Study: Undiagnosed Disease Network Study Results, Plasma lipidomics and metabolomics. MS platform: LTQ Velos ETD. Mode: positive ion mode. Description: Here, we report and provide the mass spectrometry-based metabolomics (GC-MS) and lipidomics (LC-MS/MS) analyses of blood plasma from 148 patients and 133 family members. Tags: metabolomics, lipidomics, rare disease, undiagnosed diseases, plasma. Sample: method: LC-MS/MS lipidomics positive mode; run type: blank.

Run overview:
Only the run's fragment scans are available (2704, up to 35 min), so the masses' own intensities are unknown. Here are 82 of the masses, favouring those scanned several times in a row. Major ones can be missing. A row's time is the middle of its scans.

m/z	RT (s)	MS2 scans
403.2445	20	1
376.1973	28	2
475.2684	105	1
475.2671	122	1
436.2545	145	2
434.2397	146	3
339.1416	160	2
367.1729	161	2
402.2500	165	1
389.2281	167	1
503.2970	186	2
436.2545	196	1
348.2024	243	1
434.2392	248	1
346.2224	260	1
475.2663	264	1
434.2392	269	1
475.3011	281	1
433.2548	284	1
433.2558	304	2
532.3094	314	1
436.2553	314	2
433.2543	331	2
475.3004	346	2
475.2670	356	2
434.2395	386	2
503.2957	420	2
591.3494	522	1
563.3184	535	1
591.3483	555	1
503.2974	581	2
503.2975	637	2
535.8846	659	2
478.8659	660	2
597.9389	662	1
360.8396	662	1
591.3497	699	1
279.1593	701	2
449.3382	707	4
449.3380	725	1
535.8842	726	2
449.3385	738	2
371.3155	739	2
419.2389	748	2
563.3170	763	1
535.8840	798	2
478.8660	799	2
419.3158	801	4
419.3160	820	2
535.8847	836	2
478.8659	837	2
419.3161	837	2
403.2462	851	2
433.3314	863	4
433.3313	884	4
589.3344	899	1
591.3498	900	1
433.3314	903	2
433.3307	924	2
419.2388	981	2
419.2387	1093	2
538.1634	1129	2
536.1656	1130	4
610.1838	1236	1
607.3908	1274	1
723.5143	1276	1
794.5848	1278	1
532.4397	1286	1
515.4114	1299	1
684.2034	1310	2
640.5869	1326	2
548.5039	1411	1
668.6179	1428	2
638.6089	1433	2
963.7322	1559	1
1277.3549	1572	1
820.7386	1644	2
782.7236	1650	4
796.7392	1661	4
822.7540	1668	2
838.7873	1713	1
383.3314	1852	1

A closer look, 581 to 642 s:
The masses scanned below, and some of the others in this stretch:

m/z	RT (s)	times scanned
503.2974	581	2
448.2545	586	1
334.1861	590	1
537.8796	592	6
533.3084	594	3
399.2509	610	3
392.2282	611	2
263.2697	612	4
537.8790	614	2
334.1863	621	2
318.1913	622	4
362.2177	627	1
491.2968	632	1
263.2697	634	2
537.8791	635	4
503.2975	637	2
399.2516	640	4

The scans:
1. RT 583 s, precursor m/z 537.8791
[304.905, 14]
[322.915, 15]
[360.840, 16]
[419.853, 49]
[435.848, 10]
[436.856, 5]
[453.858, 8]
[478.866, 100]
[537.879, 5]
Reads as inorganic or metal-containing ion.

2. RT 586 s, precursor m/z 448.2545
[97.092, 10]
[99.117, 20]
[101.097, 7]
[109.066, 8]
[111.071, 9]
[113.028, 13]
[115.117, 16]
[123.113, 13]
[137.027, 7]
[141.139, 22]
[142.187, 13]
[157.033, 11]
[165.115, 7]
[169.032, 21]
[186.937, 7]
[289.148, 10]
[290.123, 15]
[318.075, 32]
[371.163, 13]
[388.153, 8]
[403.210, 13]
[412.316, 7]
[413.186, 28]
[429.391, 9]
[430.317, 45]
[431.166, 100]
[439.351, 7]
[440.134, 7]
Fragments with one fitting formula: 141.139 C8H17N2+, 101.097 C6H13O+, 99.117 C7H15+.

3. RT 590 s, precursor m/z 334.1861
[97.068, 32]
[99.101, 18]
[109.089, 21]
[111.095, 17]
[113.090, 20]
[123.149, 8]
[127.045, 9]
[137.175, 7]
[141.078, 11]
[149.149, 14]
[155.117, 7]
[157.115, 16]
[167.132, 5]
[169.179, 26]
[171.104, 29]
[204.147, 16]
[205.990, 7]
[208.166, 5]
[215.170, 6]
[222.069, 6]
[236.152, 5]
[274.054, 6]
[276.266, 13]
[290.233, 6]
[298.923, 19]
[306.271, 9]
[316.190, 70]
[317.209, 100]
Ion formula C15H28NO7+; adduct and structure open. A better scan would help confirm this.

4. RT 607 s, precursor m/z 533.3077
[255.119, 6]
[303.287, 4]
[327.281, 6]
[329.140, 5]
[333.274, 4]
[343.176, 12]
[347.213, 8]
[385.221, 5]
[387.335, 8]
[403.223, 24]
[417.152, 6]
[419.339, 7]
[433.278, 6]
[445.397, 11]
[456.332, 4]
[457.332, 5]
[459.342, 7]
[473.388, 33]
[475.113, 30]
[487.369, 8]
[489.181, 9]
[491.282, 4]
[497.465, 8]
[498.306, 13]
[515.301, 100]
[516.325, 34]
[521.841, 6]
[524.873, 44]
Tentative composition C28H46NaO8+. A better scan would help confirm this.

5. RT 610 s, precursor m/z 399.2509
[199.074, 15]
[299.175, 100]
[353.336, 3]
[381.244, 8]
Ion formula C18H40O7P+; adduct and structure open. A better scan would help confirm this.

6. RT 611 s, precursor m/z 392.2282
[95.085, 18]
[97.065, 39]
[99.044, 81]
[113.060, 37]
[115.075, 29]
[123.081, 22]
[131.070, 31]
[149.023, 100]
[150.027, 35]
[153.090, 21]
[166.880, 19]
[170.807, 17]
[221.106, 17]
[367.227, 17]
Fragments with one fitting formula: 131.070 C6H11O3+, 123.081 C8H11O+, 115.075 C6H11O2+, 113.060 C6H9O2+, 99.044 C5H7O2+, 97.065 C6H9O+, 95.085 C7H11+.

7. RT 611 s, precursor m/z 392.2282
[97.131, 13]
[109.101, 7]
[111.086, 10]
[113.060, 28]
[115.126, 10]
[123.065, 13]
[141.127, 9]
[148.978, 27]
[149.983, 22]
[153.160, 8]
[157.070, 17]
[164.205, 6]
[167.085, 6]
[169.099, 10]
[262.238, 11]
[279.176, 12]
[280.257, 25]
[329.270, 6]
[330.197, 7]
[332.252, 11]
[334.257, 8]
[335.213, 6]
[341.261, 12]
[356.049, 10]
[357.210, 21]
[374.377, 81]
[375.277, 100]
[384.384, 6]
Fragments with one fitting formula: 113.060 C6H9O2+, 109.101 C8H13+.

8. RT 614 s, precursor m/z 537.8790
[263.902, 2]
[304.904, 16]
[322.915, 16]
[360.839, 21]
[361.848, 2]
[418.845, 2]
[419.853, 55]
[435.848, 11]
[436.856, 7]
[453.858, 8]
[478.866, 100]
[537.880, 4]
Reads as inorganic or metal-containing ion.

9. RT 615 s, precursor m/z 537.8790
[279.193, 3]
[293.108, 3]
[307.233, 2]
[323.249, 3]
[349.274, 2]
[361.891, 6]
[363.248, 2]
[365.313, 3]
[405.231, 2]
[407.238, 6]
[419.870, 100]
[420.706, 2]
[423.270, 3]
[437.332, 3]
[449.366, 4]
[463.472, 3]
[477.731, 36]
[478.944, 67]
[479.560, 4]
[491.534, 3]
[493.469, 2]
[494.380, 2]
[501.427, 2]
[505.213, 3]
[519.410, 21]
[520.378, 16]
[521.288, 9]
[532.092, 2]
Reads as inorganic or metal-containing ion. A better scan would help confirm this.

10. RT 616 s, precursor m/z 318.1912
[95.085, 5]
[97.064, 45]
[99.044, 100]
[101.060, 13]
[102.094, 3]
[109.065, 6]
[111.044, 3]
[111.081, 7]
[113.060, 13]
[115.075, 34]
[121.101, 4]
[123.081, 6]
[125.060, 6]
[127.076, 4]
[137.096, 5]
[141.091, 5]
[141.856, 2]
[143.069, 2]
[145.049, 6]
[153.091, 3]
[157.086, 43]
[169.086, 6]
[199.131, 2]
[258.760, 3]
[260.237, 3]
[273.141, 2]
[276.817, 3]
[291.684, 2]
Ion C15H28NO6+, likely [M+NH4]+ of C15H24O6; structure open.
Peaks: 95.085 C7H11+; 97.064 C6H9O+; 99.044 C5H7O2+; 101.060 C5H9O2+; 109.065 C7H9O+; 111.081 C7H11O+; 113.060 C6H9O2+; 115.075 C6H11O2+; 121.101 C9H13+; 123.081 C8H11O+; 125.060 C7H9O2+; 137.096 C9H13O+; 141.091 C8H13O2+; 145.049 C6H9O4+; 157.086 C8H13O3+; 169.086 C9H13O3+
Candidates for C15H24O6 [M+NH4]+, with the chance of each: CC=COC1C(C2COC(C)(C)O2)OC2OC(C)(C)OC21, p=0.11; none of these, p=0.89

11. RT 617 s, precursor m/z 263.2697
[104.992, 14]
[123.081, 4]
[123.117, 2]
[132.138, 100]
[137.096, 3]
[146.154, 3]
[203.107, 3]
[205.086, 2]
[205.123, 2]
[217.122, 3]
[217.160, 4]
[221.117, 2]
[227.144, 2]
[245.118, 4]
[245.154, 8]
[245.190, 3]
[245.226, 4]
Tentative composition C14H35N2O2+.
Peaks: 132.138 C7H18NO+

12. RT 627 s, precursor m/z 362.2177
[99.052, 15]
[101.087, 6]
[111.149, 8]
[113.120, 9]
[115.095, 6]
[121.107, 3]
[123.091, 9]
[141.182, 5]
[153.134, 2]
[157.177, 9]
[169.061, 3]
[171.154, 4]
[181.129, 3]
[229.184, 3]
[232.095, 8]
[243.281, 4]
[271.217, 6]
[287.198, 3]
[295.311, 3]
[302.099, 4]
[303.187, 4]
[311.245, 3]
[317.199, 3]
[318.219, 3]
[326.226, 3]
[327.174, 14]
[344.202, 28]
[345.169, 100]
Ion formula C17H32NO7+; adduct and structure open. A better scan would help confirm this.

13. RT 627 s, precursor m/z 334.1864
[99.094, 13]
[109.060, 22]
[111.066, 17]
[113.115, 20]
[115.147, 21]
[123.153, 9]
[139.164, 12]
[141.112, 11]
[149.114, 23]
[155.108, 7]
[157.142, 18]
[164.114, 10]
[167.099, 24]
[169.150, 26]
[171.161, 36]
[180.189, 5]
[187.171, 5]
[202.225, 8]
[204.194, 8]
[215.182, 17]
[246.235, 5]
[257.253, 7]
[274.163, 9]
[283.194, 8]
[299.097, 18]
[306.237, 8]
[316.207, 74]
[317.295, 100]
Fragments with one fitting formula: 171.161 C8H19N4+, 111.066 C4H7N4+.

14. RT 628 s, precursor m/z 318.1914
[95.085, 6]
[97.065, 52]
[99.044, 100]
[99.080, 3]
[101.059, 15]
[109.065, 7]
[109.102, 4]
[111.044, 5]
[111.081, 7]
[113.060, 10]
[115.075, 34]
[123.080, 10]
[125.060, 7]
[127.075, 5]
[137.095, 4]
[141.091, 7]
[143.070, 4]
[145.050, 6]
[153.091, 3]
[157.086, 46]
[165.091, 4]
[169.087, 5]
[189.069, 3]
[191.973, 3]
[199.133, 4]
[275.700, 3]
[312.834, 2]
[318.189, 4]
Ion C15H28NO6+, likely [M+NH4]+ of C15H24O6; structure open.
Peaks: 95.085 C7H11+; 97.065 C6H9O+; 99.044 C5H7O2+; 101.059 C5H9O2+; 109.065 C7H9O+; 109.102 C8H13+; 111.044 C6H7O2+; 111.081 C7H11O+; 113.060 C6H9O2+; 115.075 C6H11O2+; 123.080 C8H11O+; 125.060 C7H9O2+; 127.075 C7H11O2+; 137.095 C9H13O+; 141.091 C8H13O2+; 145.050 C6H9O4+; 157.086 C8H13O3+; 318.189 C15H28NO6+ precursor
Candidates for C15H24O6 [M+NH4]+, with the chance of each: CC=COC1C(C2COC(C)(C)O2)OC2OC(C)(C)OC21, p=0.11; none of these, p=0.89

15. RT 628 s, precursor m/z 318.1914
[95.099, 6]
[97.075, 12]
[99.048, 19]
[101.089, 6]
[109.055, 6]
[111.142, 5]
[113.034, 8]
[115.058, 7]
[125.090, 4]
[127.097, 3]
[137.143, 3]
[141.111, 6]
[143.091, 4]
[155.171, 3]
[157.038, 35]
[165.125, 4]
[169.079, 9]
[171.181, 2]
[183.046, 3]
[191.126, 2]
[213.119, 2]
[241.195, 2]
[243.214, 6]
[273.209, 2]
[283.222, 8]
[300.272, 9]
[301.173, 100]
Ion formula C15H28NO6+; adduct and structure open. A better scan would help confirm this. Much of the strong signal is not assigned to this ion.

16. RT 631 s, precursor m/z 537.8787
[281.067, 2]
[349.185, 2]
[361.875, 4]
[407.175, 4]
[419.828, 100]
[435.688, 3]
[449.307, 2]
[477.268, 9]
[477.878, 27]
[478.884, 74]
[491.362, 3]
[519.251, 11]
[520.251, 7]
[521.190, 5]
Reads as inorganic or metal-containing ion. A better scan would help confirm this.

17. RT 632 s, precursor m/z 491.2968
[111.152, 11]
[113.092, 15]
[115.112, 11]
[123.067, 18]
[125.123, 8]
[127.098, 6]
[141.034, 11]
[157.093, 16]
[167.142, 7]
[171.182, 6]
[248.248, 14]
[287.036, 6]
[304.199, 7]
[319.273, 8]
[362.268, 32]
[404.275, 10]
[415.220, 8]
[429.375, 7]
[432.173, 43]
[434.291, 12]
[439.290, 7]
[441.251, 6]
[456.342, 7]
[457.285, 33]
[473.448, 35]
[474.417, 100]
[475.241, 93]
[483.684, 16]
Fragments with one fitting formula: 127.098 C5H11N4+, 115.112 C7H15O+.

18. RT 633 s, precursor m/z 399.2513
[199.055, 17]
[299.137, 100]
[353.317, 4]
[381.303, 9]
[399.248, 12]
Ion formula C18H40O7P+; adduct and structure open. A better scan would help confirm this. Much of the strong signal is not assigned to this ion.

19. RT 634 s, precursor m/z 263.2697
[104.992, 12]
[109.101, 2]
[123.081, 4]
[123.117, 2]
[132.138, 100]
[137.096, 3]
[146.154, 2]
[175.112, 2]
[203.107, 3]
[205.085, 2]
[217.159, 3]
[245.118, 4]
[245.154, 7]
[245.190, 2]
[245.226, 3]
Tentative composition C14H35N2O2+.
Peaks: 132.138 C7H18NO+

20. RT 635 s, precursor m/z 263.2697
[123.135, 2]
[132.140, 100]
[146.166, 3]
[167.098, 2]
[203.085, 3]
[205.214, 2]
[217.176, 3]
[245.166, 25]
Tentative composition C14H35N2O2+. A better scan would help confirm this. Much of the strong signal is not assigned to this ion.

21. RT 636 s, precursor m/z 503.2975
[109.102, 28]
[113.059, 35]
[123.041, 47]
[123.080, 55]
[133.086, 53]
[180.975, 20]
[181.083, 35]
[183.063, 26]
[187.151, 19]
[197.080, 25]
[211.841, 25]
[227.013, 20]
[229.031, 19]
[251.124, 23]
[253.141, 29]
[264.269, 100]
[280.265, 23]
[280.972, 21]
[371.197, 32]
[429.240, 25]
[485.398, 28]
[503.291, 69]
Tentative composition C27H44NaO7+. A better scan would help confirm this.
Peaks: 109.102 C8H13+; 113.059 C6H9O2+; 123.041 C5H8NaO2+; 123.080 C8H11O+; 181.083 C8H14NaO3+; 183.063 C7H12NaO4+; 197.080 C10H13O4+; 229.031 C7H10NaO7+; 253.141 C12H22NaO4+

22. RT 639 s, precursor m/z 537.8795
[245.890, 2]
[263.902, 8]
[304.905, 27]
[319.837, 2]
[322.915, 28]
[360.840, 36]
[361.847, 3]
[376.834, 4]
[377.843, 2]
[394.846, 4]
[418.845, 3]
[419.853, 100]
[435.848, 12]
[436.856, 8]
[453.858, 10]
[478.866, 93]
Reads as inorganic or metal-containing ion.

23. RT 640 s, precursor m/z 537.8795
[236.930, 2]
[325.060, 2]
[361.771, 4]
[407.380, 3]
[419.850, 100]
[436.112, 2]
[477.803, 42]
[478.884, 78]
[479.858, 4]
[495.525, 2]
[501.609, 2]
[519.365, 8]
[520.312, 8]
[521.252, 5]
Reads as inorganic or metal-containing ion. A better scan would help confirm this.

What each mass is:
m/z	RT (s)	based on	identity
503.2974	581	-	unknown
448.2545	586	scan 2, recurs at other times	unknown (perhaps background, or a peak's tail)
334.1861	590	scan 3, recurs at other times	probably C15H28NO7+ (perhaps background, or a peak's tail)
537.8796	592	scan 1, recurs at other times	probably an inorganic or metal-containing ion (perhaps background, or a peak's tail)
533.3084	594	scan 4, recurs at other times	tentatively C28H46NaO8+ (perhaps background, or a peak's tail)
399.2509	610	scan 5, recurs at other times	probably C18H40O7P+ (perhaps background, or a peak's tail)
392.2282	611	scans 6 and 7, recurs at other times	unknown (perhaps background, or a peak's tail)
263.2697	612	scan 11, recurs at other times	tentatively C14H35N2O2+ (perhaps background, or a peak's tail)
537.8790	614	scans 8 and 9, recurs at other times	probably an inorganic or metal-containing ion (perhaps background, or a peak's tail)
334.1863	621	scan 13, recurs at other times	unknown (perhaps background, or a peak's tail)
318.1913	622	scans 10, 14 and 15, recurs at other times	probably C15H24O6 [M+NH4]+ (perhaps background, or a peak's tail)
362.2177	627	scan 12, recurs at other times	probably C17H32NO7+ (perhaps background, or a peak's tail)
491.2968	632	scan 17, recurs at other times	unknown (perhaps background, or a peak's tail)
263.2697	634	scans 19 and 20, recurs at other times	tentatively C14H35N2O2+ (perhaps background, or a peak's tail)
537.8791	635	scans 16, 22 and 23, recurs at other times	probably an inorganic or metal-containing ion (perhaps background, or a peak's tail)
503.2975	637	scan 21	tentatively C27H44NaO7+
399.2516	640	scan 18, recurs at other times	probably C18H40O7P+ (the spectrum may be mixed) (perhaps background, or a peak's tail)